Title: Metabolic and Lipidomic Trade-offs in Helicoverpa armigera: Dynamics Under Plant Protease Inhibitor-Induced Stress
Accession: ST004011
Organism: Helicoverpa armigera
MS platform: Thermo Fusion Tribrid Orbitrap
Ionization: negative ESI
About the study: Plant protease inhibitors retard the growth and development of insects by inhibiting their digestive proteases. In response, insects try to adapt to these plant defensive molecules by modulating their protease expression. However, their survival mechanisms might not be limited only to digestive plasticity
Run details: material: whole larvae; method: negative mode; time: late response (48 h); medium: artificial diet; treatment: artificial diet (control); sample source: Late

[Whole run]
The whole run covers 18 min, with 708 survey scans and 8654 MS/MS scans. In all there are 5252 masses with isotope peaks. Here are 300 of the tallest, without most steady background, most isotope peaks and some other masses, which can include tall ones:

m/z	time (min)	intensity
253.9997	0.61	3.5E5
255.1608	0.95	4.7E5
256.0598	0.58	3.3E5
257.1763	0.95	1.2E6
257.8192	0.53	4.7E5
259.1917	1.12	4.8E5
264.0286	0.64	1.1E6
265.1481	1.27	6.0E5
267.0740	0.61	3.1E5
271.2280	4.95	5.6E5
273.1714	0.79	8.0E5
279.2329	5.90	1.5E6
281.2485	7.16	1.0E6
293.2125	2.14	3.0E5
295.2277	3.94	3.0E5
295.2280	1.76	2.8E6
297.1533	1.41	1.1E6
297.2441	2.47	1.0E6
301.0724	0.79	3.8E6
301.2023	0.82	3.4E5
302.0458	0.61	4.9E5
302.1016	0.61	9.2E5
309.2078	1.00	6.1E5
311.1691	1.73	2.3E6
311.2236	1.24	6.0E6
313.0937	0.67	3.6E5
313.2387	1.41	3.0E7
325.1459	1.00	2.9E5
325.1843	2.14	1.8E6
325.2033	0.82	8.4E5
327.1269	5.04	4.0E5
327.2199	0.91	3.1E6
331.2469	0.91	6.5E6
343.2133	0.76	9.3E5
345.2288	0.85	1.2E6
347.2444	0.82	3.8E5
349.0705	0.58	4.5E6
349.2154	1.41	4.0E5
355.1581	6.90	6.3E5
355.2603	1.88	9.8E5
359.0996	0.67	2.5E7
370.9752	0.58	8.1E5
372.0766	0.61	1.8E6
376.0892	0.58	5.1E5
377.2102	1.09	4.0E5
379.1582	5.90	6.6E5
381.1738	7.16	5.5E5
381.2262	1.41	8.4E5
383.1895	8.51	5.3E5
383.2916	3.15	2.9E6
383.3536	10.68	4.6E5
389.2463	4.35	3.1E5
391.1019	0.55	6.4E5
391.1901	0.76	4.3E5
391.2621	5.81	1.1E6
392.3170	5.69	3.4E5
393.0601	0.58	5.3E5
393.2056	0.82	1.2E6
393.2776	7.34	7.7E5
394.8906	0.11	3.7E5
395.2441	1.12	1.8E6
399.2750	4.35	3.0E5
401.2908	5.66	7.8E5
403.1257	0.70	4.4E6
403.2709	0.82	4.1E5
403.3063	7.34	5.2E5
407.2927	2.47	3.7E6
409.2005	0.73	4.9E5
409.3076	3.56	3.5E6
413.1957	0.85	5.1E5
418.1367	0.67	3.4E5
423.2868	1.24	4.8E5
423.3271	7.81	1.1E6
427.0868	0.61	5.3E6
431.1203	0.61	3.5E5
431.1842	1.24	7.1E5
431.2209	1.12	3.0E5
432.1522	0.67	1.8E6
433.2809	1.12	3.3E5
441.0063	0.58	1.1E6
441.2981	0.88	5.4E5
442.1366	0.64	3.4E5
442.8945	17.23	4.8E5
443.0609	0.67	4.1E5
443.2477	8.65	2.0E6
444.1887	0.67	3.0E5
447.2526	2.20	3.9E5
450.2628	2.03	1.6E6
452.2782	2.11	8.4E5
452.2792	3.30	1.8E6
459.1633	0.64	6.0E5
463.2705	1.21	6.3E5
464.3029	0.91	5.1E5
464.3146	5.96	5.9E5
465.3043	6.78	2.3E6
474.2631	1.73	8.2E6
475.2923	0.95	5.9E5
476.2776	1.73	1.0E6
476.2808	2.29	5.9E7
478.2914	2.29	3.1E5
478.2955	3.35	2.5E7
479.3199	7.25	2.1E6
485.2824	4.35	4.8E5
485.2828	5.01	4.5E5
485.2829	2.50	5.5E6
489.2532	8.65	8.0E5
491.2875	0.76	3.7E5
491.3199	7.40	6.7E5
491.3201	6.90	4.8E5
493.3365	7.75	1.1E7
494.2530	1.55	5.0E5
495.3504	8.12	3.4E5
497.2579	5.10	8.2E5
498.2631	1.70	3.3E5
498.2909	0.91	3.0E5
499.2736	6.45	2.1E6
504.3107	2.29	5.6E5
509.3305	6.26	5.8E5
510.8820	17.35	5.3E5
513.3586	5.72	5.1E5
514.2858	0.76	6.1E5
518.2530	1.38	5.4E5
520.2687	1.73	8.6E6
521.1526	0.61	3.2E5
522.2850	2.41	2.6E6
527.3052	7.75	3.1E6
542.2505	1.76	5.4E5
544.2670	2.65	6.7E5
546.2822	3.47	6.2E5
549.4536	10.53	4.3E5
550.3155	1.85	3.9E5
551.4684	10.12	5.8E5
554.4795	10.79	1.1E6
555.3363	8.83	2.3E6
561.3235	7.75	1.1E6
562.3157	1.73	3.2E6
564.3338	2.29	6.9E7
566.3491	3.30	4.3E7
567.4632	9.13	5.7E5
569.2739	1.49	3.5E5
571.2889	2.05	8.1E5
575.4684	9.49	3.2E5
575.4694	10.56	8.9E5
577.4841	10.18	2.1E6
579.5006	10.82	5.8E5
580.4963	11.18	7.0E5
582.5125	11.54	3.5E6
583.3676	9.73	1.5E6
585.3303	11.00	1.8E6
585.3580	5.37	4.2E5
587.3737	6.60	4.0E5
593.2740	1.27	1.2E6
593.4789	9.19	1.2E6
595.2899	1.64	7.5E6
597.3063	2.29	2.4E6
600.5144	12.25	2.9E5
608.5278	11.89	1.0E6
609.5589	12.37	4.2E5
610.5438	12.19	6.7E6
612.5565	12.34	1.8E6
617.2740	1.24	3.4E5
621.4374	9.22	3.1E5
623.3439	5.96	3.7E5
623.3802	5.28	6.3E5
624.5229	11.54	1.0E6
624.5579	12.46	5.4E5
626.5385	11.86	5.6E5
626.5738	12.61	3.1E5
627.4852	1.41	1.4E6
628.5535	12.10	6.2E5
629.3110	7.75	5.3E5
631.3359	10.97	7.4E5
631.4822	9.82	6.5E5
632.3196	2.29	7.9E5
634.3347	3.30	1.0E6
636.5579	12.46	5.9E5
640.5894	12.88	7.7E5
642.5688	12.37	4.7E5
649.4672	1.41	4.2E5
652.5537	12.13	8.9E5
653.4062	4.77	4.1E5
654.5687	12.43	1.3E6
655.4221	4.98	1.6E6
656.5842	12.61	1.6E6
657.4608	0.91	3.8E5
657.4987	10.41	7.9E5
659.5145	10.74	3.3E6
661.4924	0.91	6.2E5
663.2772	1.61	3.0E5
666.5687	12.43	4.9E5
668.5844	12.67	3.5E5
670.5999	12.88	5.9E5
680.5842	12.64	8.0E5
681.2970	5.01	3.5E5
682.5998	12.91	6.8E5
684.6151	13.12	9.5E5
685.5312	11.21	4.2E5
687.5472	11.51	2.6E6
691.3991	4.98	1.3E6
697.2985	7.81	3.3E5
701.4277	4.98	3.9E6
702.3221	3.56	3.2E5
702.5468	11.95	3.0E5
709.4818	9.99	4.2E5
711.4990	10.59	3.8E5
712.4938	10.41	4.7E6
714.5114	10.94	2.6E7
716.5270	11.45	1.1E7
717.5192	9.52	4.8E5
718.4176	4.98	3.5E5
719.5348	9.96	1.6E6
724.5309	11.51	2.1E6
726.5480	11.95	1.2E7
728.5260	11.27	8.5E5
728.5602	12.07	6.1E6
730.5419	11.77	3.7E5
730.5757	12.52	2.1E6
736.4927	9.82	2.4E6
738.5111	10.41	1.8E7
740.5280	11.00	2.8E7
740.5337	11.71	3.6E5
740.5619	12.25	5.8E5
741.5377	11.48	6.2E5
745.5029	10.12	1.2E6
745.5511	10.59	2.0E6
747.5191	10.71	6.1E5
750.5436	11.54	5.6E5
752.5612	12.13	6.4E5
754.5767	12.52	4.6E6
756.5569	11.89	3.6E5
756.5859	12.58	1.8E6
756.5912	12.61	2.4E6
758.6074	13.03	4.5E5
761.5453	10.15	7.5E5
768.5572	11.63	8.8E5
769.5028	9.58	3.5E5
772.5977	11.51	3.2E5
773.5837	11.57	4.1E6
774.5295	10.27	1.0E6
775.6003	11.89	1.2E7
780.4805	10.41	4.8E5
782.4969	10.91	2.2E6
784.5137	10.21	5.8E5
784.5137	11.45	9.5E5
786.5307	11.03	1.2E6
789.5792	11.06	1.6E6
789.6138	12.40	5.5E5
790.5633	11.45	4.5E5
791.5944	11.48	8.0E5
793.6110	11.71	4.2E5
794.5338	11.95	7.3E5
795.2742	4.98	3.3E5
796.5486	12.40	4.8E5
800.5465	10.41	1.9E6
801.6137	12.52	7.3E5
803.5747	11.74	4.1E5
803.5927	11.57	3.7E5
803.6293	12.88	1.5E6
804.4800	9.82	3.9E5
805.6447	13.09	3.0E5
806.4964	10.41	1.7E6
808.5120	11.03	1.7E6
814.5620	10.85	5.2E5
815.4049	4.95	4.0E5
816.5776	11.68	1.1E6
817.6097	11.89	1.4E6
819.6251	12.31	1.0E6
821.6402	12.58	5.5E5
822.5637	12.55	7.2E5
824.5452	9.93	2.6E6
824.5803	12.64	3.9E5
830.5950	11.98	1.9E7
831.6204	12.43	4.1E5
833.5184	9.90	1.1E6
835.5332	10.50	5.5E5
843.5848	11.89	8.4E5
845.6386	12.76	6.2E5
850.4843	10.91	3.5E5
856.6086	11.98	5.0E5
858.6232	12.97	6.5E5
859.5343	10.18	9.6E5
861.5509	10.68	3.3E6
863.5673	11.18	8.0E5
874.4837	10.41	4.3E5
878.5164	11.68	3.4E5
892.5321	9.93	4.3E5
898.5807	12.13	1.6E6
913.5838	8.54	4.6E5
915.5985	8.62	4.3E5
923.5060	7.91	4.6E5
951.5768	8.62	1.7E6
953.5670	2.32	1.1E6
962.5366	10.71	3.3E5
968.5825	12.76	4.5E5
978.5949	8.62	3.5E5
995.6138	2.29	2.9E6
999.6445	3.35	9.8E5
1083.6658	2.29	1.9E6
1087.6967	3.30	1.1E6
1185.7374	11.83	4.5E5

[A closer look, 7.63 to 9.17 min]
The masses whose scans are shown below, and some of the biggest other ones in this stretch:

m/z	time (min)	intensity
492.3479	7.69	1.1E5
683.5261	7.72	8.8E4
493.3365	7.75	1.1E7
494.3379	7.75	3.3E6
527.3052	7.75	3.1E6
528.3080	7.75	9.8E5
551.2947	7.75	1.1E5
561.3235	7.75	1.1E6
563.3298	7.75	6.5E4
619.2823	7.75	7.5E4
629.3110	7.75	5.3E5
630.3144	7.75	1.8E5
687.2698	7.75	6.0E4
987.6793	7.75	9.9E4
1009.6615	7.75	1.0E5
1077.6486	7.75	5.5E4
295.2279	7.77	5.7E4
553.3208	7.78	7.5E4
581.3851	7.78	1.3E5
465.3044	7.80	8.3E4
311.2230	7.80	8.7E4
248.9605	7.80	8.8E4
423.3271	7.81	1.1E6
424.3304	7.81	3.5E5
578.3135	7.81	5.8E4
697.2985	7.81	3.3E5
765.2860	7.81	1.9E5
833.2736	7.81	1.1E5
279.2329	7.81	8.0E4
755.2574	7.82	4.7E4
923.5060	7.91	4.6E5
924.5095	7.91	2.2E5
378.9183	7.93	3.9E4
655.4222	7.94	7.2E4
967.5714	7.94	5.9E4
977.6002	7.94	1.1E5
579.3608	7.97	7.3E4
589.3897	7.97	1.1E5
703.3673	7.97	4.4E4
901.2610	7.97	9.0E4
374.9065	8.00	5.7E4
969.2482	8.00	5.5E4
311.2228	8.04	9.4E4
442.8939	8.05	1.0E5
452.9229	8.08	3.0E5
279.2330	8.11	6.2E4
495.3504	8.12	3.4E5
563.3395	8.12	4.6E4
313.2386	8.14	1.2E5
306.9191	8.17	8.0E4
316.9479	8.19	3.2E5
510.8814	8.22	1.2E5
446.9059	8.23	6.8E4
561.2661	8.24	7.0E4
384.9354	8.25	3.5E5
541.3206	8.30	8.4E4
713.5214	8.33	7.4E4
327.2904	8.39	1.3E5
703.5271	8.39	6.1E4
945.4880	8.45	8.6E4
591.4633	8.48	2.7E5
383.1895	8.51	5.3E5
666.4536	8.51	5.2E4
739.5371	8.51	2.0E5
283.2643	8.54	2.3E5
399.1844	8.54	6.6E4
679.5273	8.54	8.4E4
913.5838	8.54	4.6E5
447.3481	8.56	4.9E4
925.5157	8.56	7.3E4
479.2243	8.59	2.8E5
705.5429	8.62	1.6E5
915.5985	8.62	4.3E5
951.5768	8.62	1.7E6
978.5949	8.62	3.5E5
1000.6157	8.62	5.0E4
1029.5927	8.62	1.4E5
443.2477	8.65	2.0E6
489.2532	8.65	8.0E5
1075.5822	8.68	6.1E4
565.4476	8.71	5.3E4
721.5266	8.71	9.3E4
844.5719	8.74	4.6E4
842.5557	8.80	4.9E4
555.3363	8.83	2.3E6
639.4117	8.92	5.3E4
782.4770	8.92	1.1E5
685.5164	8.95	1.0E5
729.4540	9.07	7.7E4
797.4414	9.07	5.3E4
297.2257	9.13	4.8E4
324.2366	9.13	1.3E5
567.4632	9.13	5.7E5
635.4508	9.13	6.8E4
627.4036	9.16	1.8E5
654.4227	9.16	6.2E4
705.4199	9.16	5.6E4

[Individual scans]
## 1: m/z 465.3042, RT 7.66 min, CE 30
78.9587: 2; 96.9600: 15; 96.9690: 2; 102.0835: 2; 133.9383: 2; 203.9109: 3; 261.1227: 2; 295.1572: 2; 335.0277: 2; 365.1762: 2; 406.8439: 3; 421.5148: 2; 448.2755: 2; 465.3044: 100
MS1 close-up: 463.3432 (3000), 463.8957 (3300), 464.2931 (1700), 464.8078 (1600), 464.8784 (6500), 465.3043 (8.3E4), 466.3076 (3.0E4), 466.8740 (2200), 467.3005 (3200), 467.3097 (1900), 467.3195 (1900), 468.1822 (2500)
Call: Tentatively cholesterol sulfate, CC(C)CCCC(C)C1CCC2C3CC=C4CC(OS(=O)(=O)O)CCC4(C)C3CCC12C or a related isomer (C27H46O4S, [M-H]-).

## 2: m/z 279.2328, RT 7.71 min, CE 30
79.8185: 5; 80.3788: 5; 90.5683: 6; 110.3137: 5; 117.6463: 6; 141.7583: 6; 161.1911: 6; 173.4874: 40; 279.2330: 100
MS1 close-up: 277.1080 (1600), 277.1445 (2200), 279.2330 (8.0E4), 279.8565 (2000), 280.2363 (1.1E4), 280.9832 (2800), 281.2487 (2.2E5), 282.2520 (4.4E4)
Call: Best ion formula, uncertain: C18H31O2-. A better scan would help confirm this.

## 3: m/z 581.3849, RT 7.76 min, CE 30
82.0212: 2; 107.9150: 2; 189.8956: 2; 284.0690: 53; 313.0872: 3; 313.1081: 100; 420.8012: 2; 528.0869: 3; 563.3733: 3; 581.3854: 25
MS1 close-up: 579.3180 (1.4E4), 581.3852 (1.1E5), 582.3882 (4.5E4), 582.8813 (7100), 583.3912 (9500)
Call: Ranked ion formulas (unconfirmed): C36H53O6-, score 0.74. Top candidate: [M-H]- of C36H54O6.

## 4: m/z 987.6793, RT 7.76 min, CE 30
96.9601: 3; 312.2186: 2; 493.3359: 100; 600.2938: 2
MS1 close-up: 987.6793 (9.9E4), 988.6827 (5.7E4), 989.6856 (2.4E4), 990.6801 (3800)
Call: Best ion formula, uncertain: C58H99O8S2-. This ion alone may not settle the call.

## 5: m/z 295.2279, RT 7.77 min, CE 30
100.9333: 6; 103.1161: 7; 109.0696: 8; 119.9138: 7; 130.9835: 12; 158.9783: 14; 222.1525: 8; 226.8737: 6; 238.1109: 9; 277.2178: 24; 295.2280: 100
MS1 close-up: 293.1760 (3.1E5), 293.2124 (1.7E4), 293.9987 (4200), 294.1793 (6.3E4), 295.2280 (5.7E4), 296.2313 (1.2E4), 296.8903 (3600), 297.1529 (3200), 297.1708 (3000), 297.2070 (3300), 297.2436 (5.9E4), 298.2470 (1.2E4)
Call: Best ion formula, uncertain: C18H31O3-.

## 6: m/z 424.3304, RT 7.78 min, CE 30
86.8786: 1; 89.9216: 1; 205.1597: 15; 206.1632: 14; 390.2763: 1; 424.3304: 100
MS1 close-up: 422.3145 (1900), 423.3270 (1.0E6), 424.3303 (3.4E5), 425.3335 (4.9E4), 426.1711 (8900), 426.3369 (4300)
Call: Likely formula C29H44O2 ([M-H]-, ion C29H43O2-). What was isolated is the M+1 isotope of that ion.

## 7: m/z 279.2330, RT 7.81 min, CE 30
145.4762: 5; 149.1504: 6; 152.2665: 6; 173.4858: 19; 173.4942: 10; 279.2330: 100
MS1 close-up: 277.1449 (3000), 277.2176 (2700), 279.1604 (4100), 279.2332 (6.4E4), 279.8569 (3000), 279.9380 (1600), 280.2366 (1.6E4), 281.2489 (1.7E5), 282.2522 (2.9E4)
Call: Best ion formula, uncertain: C18H31O2-. A better scan would help confirm this.

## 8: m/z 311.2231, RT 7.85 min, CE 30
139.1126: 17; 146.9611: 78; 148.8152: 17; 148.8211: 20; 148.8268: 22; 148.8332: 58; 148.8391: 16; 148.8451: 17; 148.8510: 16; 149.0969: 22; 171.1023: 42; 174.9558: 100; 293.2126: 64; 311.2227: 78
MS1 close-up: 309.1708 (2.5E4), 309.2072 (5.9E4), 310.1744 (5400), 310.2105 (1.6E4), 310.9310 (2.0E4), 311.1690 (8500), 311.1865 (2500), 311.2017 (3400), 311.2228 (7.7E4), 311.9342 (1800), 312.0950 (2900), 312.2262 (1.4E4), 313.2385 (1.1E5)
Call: Best ion formula, uncertain: C18H31O4-. Some main peaks are unassigned, so the spectrum may be mixed.

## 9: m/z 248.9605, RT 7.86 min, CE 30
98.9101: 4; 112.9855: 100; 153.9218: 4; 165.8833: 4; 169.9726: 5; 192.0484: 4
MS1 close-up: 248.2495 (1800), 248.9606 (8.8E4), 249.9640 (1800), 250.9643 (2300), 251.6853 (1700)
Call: Likely inorganic or metal-containing ion.

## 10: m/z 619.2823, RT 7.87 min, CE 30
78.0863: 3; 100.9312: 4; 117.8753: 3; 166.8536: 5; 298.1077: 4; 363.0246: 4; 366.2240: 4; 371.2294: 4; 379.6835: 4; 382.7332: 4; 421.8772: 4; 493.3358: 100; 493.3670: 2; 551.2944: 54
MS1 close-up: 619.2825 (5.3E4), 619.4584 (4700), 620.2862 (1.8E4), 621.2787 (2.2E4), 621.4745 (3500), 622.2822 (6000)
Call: Ranked ion formulas (unconfirmed): C30H49ClO9P-, score 0.13.

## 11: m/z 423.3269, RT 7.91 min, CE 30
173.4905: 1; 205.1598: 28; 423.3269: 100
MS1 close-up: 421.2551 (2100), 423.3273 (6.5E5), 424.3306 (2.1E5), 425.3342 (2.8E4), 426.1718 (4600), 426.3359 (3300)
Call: Likely formula C29H44O2 ([M-H]-, ion C29H43O2-). A better scan would help confirm this.
Assigned peaks: 205.1598: C14H21O-; 423.3269: C29H43O2- precursor
Candidates for C29H44O2 [M-H]-, with the chance of each: CC(C)(C)c1cc(Cc2cc(C(C)(C)C)cc(C(C)(C)C)c2O)c(O)c(C(C)(C)C)c1, p=0.12; Antioxidant 702, CC(C)(C)c1cc(Cc2cc(C(C)(C)C)c(O)c(C(C)(C)C)c2)cc(C(C)(C)C)c1O, p=0.08; 2,6-dibutyl-4-[(2,6-dibutyl-4-hydroxyphenyl)methyl]phenol, CCCCc1cc(Cc2c(CCCC)cc(O)cc2CCCC)cc(CCCC)c1O, p=0.06; CCCCCCCc1cc(C)cc(Cc2cc(C)cc(CCCCCCC)c2O)c1O, p=0.05; not listed, p=0.69

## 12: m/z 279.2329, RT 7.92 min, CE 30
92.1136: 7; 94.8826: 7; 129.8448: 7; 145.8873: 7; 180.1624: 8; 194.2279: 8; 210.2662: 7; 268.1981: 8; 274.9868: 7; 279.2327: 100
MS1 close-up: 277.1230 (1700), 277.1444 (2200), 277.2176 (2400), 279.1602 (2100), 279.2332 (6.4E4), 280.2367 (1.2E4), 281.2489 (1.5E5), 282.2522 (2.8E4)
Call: Best ion formula, uncertain: C18H31O2-. A better scan would help confirm this.

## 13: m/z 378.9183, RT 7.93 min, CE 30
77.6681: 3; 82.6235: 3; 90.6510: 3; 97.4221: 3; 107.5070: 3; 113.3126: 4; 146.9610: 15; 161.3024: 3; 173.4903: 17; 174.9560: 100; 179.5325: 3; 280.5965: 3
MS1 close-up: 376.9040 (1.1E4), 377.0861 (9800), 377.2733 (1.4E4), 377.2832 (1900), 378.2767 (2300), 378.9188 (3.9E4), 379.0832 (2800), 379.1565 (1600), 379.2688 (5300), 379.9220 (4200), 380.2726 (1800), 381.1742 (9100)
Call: Likely inorganic or metal-containing ion. A better scan would help confirm this.

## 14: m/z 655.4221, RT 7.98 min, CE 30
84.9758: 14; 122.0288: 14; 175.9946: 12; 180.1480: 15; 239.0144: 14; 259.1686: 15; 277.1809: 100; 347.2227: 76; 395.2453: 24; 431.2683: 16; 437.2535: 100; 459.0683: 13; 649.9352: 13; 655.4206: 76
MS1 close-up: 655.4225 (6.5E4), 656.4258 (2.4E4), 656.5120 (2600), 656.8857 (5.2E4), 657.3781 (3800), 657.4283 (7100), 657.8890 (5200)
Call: Tentatively CC(C)(C)c1cc(CCC(=O)OCC(CO)(CO)COC(=O)CCc2cc(C(C)(C)C)c(O)c(C(C)(C)C)c2)cc(C(C)(C)C)c1O or a related isomer (C39H60O8, [M-H]-). Likely class: Benzene and substituted derivatives.
Assigned peaks: 277.1809: C17H25O3-; 347.2227: C21H31O4-; 395.2453: C22H35O6-; 437.2535: C24H37O7-; 655.4206: C39H59O8- precursor
Candidates for C39H60O8 [M-H]-, with the chance of each: CC(C)(C)c1cc(CCC(=O)OCC(CO)(CO)COC(=O)CCc2cc(C(C)(C)C)c(O)c(C(C)(C)C)c2)cc(C(C)(C)C)c1O, p=0.37; not listed, p=0.63

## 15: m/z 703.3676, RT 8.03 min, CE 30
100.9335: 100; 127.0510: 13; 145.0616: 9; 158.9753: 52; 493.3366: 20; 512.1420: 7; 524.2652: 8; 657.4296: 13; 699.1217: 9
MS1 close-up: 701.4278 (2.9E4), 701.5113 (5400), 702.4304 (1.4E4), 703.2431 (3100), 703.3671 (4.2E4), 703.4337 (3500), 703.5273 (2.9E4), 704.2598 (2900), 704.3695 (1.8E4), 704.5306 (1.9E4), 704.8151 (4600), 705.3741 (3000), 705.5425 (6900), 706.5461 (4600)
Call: Unassigned.

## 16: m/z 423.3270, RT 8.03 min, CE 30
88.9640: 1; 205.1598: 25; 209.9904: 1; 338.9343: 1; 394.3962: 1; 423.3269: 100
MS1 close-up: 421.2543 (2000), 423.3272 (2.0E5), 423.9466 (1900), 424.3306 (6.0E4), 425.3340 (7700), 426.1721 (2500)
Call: Likely formula C29H44O2 ([M-H]-, ion C29H43O2-). Likely class: Benzene and substituted derivatives.
Assigned peaks: 205.1598: C14H21O-; 423.3269: C29H43O2- precursor
Candidates for C29H44O2 [M-H]-, with the chance of each: CC(C)(C)c1cc(Cc2cc(C(C)(C)C)cc(C(C)(C)C)c2O)c(O)c(C(C)(C)C)c1, p=0.14; Antioxidant 702, CC(C)(C)c1cc(Cc2cc(C(C)(C)C)c(O)c(C(C)(C)C)c2)cc(C(C)(C)C)c1O, p=0.07; 2,6-dibutyl-4-[(2,6-dibutyl-4-hydroxyphenyl)methyl]phenol, CCCCc1cc(Cc2c(CCCC)cc(O)cc2CCCC)cc(CCCC)c1O, p=0.07; CCCCCCCc1cc(C)cc(Cc2cc(C)cc(CCCCCCC)c2O)c1O, p=0.05; not listed, p=0.67

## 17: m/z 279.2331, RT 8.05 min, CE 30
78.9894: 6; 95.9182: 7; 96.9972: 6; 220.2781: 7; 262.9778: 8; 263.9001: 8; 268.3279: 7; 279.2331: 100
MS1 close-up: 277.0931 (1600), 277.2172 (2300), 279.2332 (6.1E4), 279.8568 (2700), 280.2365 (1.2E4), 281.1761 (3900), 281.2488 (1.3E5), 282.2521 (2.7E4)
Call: Ion formula C18H31O2-; adduct and structure open. A better scan would help confirm this.

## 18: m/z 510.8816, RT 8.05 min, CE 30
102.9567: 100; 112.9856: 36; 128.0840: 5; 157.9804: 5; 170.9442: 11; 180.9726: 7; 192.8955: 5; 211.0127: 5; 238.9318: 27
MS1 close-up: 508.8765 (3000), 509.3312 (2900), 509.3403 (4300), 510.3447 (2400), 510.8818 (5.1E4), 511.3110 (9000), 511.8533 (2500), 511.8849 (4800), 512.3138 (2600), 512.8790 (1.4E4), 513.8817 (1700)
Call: Likely inorganic or metal-containing ion.

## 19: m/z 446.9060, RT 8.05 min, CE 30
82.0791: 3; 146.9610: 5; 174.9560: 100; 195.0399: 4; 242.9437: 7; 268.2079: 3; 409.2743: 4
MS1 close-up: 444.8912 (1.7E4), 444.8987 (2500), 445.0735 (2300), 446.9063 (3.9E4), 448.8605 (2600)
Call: Likely inorganic or metal-containing ion. A better scan would help confirm this.

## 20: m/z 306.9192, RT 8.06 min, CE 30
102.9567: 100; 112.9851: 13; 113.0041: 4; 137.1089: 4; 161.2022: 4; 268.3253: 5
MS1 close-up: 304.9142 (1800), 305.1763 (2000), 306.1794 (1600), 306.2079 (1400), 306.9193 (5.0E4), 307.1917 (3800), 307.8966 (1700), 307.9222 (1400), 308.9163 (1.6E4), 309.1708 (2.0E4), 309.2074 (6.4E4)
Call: Likely inorganic or metal-containing ion.

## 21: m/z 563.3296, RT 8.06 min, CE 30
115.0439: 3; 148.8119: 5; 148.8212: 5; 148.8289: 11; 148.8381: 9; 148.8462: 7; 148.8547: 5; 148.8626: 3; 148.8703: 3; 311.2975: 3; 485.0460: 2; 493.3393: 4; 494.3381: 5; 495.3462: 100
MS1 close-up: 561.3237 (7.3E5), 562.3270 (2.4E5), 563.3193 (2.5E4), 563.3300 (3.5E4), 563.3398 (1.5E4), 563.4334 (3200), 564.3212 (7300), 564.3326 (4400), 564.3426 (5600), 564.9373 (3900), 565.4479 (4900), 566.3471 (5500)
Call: Ranked ion formulas (unconfirmed): C28H53O7P2-, score 0.20. The spectrum may be mixed.

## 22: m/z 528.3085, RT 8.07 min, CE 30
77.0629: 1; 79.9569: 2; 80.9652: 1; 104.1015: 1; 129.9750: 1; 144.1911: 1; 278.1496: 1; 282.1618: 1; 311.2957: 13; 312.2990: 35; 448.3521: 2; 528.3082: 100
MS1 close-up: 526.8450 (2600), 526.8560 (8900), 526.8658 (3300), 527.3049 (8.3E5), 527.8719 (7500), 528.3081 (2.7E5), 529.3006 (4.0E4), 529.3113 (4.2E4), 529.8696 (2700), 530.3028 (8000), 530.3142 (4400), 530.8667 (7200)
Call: Best ion formula, uncertain: C28H47O7S-. What was isolated is the M+1 isotope of that ion.

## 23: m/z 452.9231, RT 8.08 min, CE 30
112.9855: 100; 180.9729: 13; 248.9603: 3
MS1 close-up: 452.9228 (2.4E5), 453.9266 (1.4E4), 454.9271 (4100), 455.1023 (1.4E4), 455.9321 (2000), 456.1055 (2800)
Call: Probably not a sample metabolite as such: salt cluster ion, C7H7O14Na6-.

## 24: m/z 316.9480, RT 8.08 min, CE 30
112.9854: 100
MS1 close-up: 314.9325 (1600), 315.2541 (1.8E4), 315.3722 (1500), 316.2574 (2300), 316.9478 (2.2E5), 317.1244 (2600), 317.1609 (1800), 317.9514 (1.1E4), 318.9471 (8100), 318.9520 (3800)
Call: Likely inorganic or metal-containing ion. A better scan would help confirm this.

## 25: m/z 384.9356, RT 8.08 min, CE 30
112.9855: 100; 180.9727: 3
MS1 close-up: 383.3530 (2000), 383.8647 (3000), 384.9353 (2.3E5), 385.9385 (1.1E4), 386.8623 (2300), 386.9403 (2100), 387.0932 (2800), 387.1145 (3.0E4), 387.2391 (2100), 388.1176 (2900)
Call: Probably not a sample metabolite as such: salt cluster ion, C6O6F9Na2-.

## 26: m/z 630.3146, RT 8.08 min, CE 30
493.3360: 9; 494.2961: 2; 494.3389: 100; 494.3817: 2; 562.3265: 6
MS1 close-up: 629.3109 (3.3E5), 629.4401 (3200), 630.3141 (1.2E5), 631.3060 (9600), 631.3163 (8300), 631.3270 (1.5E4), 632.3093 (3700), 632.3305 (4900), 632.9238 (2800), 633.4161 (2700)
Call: Ranked ion formulas (unconfirmed): C27H54NO11P2-, score 0.14.

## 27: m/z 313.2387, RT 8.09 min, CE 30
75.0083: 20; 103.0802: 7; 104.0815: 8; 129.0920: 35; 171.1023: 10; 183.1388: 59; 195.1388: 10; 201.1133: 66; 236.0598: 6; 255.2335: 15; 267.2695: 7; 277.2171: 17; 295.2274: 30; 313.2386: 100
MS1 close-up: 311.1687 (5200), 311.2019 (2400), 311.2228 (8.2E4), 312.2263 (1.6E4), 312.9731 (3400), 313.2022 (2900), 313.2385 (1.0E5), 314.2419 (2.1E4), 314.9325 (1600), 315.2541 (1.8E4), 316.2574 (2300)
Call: Probably FA 18:1;O2, C18H34O4, as [M-H]-.
Assigned peaks: 75.0083: C2H3O3-; 129.0920: C7H13O2-; 171.1023: C9H15O3-; 183.1388: C11H19O2-; 195.1388: C12H19O2-; 201.1133: C10H17O4-; 255.2335: C16H31O2- (C2H2O2 lost); 277.2171: C18H29O2- (2 H2O lost); 295.2274: C18H31O3- (H2O lost); 313.2386: C18H33O4- precursor

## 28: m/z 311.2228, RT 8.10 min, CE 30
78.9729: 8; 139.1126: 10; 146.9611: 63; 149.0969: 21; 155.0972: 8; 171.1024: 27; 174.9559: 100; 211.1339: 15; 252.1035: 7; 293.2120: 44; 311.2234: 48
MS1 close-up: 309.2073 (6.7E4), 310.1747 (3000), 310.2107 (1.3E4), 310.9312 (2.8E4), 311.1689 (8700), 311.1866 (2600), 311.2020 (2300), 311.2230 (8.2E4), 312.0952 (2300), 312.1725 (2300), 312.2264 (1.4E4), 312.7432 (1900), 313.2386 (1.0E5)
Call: Best ion formula, uncertain: C18H31O4-.

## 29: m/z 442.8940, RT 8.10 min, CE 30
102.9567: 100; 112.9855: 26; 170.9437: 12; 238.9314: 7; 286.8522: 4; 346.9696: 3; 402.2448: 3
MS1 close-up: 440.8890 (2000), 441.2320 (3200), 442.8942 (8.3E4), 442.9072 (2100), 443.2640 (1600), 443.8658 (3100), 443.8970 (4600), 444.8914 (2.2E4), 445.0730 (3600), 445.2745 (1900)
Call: Likely inorganic or metal-containing ion.

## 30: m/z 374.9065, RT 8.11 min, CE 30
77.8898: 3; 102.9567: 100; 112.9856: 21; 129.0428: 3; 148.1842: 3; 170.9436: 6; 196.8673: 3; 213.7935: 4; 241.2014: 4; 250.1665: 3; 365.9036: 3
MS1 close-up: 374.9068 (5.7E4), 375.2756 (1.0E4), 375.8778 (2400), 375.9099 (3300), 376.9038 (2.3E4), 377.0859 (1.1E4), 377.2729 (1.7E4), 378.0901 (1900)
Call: Probably not a sample metabolite as such: salt cluster ion, C5H5O10ClNa5-.

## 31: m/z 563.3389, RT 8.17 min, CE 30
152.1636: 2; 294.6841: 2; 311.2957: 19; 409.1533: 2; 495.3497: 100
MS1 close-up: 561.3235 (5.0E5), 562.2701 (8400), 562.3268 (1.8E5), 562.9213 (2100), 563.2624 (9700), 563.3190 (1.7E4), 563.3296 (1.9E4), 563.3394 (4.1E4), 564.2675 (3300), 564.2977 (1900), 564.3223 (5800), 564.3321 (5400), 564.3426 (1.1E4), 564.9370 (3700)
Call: Ranked ion formulas (unconfirmed): C35H47O6-, score 0.39. The spectrum may be mixed.

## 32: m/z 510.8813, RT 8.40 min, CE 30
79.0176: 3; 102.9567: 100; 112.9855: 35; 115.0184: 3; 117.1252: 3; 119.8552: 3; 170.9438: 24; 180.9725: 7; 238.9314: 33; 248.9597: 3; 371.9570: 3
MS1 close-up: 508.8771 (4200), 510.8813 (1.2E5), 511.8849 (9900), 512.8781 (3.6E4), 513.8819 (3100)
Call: Likely inorganic or metal-containing ion.

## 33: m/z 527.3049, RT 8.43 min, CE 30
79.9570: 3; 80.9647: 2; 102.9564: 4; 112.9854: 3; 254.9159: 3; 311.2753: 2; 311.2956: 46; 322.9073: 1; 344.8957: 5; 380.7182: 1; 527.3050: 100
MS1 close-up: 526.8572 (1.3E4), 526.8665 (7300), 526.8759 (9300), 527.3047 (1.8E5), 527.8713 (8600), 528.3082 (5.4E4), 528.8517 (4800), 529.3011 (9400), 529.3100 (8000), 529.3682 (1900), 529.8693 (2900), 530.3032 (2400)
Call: Likely formula C28H48O7S ([M-H]-, ion C28H47O7S-).
Assigned peaks: 80.9647: HO3S-; 311.2956: C20H39O2-; 527.3050: C28H47O7S- precursor

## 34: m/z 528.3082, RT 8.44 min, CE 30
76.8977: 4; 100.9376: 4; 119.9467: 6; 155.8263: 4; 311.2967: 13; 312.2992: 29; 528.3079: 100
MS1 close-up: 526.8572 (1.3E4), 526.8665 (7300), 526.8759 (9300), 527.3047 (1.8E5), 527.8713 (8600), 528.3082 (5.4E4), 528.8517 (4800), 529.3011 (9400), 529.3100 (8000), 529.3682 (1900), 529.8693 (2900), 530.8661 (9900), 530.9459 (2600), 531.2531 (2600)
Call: Best ion formula, uncertain: C28H47O7S-. What was isolated is the M+1 isotope of that ion.

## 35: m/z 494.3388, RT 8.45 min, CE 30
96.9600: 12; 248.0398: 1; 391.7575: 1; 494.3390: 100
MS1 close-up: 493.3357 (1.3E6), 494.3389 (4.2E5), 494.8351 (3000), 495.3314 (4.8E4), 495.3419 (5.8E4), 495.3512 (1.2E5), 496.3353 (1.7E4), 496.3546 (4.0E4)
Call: [M-H]- of C29H50O4S; probably beta-Sitosteryl sulfate, CCC(CCC(C)C1CCC2C3CC=C4CC(OS(=O)(=O)O)CCC4(C)C3CCC12C)C(C)C or a near isomer. Likely class: Steroids and steroid derivatives. What was isolated is the M+1 isotope of that ion.

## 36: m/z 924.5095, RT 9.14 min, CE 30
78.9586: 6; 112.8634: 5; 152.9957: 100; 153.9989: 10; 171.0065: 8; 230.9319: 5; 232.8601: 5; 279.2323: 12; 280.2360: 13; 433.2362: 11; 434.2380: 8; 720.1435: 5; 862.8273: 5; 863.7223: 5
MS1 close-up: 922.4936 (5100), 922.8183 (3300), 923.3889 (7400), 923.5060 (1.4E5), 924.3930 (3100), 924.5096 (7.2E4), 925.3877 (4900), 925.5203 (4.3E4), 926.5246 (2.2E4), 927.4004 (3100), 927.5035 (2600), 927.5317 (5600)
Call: DLCL 36:4, CCCCCC=CC=CCCCCCCCCC(=O)OCC(O)COP(=O)(O)OCC(O)COP(=O)(O)OCC(O)COC(=O)CCCCCCCCC=CC=CCCCCC or a close isomer (C45H82O15P2, [M-H]-). Likely class: Glycerophospholipids. What was isolated is the M+1 isotope of that ion.

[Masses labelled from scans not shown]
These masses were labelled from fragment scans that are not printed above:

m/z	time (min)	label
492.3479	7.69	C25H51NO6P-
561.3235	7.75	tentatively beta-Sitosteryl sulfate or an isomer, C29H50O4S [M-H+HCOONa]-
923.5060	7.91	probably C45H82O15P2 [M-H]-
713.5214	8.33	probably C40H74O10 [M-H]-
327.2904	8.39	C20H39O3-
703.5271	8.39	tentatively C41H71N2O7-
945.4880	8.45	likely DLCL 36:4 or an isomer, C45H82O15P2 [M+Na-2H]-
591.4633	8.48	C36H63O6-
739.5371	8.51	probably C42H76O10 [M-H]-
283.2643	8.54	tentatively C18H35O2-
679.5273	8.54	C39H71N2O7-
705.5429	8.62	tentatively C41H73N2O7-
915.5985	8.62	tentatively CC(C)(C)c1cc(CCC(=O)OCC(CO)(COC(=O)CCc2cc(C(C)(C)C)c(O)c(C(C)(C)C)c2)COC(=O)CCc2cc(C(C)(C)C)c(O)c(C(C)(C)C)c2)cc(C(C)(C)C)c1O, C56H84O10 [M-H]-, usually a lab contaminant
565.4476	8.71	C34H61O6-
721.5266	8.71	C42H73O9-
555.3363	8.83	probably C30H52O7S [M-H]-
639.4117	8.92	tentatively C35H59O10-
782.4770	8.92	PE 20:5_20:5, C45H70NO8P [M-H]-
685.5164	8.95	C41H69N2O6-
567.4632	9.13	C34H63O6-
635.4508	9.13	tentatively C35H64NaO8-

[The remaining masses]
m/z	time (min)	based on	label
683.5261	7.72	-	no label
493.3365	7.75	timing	probably [M-H]- of the molecule that gives 561.3235 (tentatively beta-Sitosteryl sulfate or an isomer)
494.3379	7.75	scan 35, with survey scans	probably an isotope peak of 493.3365
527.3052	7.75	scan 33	probably C28H48O7S [M-H]-
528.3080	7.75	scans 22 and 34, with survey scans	probably an isotope peak of 527.3052
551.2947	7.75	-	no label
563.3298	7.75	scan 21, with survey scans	probably an isotope peak of 561.3235
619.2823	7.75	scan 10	no label
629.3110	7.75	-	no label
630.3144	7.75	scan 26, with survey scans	probably an isotope peak of 629.3110
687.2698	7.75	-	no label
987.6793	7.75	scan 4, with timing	probably [2M-H]- of the molecule that gives 561.3235 (tentatively beta-Sitosteryl sulfate or an isomer)
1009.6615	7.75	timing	probably [2M+Na-2H]- of the molecule that gives 561.3235 (tentatively beta-Sitosteryl sulfate or an isomer)
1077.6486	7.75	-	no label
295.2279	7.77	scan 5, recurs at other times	tentatively C18H31O3- (perhaps background, or a peak's tail)
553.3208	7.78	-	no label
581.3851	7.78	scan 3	no label
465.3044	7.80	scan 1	tentatively cholesterol sulfate or an isomer, C27H46O4S [M-H]-
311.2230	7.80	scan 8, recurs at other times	tentatively C18H31O4- (the spectrum may be mixed) (perhaps background, or a peak's tail)
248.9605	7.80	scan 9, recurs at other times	probably an inorganic or metal-containing ion (perhaps background, or a peak's tail)
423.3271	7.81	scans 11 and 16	probably C29H44O2 [M-H]-
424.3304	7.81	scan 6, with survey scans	probably an isotope peak of 423.3271
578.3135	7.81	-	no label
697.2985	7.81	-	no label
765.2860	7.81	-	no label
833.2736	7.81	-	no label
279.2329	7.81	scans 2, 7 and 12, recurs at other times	tentatively C18H31O2- (perhaps background, or a peak's tail)
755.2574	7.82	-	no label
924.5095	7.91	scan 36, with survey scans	probably an isotope peak of 923.5060
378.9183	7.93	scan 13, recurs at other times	probably an inorganic or metal-containing ion (perhaps background, or a peak's tail)
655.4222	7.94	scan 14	tentatively CC(C)(C)c1cc(CCC(=O)OCC(CO)(CO)COC(=O)CCc2cc(C(C)(C)C)c(O)c(C(C)(C)C)c2)cc(C(C)(C)C)c1O or an isomer, C39H60O8 [M-H]-, usually a lab contaminant
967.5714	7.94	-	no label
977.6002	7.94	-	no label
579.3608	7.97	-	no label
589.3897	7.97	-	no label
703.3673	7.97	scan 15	no label
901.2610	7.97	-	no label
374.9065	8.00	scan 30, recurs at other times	probably a salt cluster ion (perhaps background, or a peak's tail)
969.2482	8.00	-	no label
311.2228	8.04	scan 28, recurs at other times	tentatively C18H31O4- (perhaps background, or a peak's tail)
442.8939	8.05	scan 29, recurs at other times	probably an inorganic or metal-containing ion (perhaps background, or a peak's tail)
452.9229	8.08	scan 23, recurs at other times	probably a salt cluster ion (perhaps background, or a peak's tail)
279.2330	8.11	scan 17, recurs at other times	probably C18H31O2- (perhaps background, or a peak's tail)
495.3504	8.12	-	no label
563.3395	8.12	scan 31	no label
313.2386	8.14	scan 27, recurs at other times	likely FA 18:1;O2, C18H34O4 [M-H]- (perhaps background, or a peak's tail)
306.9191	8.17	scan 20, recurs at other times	probably an inorganic or metal-containing ion (perhaps background, or a peak's tail)
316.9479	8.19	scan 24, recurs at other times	probably an inorganic or metal-containing ion (perhaps background, or a peak's tail)
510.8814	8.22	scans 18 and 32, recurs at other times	probably an inorganic or metal-containing ion (perhaps background, or a peak's tail)
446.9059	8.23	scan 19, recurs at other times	probably an inorganic or metal-containing ion (perhaps background, or a peak's tail)
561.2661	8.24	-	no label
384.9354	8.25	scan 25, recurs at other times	probably a salt cluster ion (perhaps background, or a peak's tail)
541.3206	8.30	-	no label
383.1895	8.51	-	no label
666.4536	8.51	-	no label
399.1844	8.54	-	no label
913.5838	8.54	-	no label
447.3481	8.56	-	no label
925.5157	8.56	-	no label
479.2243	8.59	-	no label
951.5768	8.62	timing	probably [M+Cl]- of the molecule that gives 915.5985 (C56H84O10), usually a lab contaminant
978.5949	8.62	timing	probably [M+NO3]- of the molecule that gives 915.5985 (C56H84O10), usually a lab contaminant
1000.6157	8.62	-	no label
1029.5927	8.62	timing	probably [M+CF3COO]- of the molecule that gives 915.5985 (C56H84O10), usually a lab contaminant
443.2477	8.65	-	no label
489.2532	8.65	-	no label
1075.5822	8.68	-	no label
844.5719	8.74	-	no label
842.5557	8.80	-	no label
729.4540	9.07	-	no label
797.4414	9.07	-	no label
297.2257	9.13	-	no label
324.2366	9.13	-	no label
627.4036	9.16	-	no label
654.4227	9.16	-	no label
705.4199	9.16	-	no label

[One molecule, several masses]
- At 7.75 min, 4 masses probably come from one molecule, tentatively beta-Sitosteryl sulfate or an isomer (C29H50O4S): 561.3235 [M-H+HCOONa]-, 493.3365 [M-H]-, 987.6793 [2M-H]- and 1009.6615 [2M+Na-2H]-.
- At 8.62 min, 4 masses probably come from one molecule, tentatively CC(C)(C)c1cc(CCC(=O)OCC(CO)(COC(=O)CCc2cc(C(C)(C)C)c(O)c(C(C)(C)C)c2)COC(=O)CCc2cc(C(C)(C)C)c(O)c(C(C)(C)C)c2)cc(C(C)(C)C)c1O (C56H84O10), usually a lab contaminant: 915.5985 [M-H]-, 951.5768 [M+Cl]-, 978.5949 [M+NO3]- and 1029.5927 [M+CF3COO]-.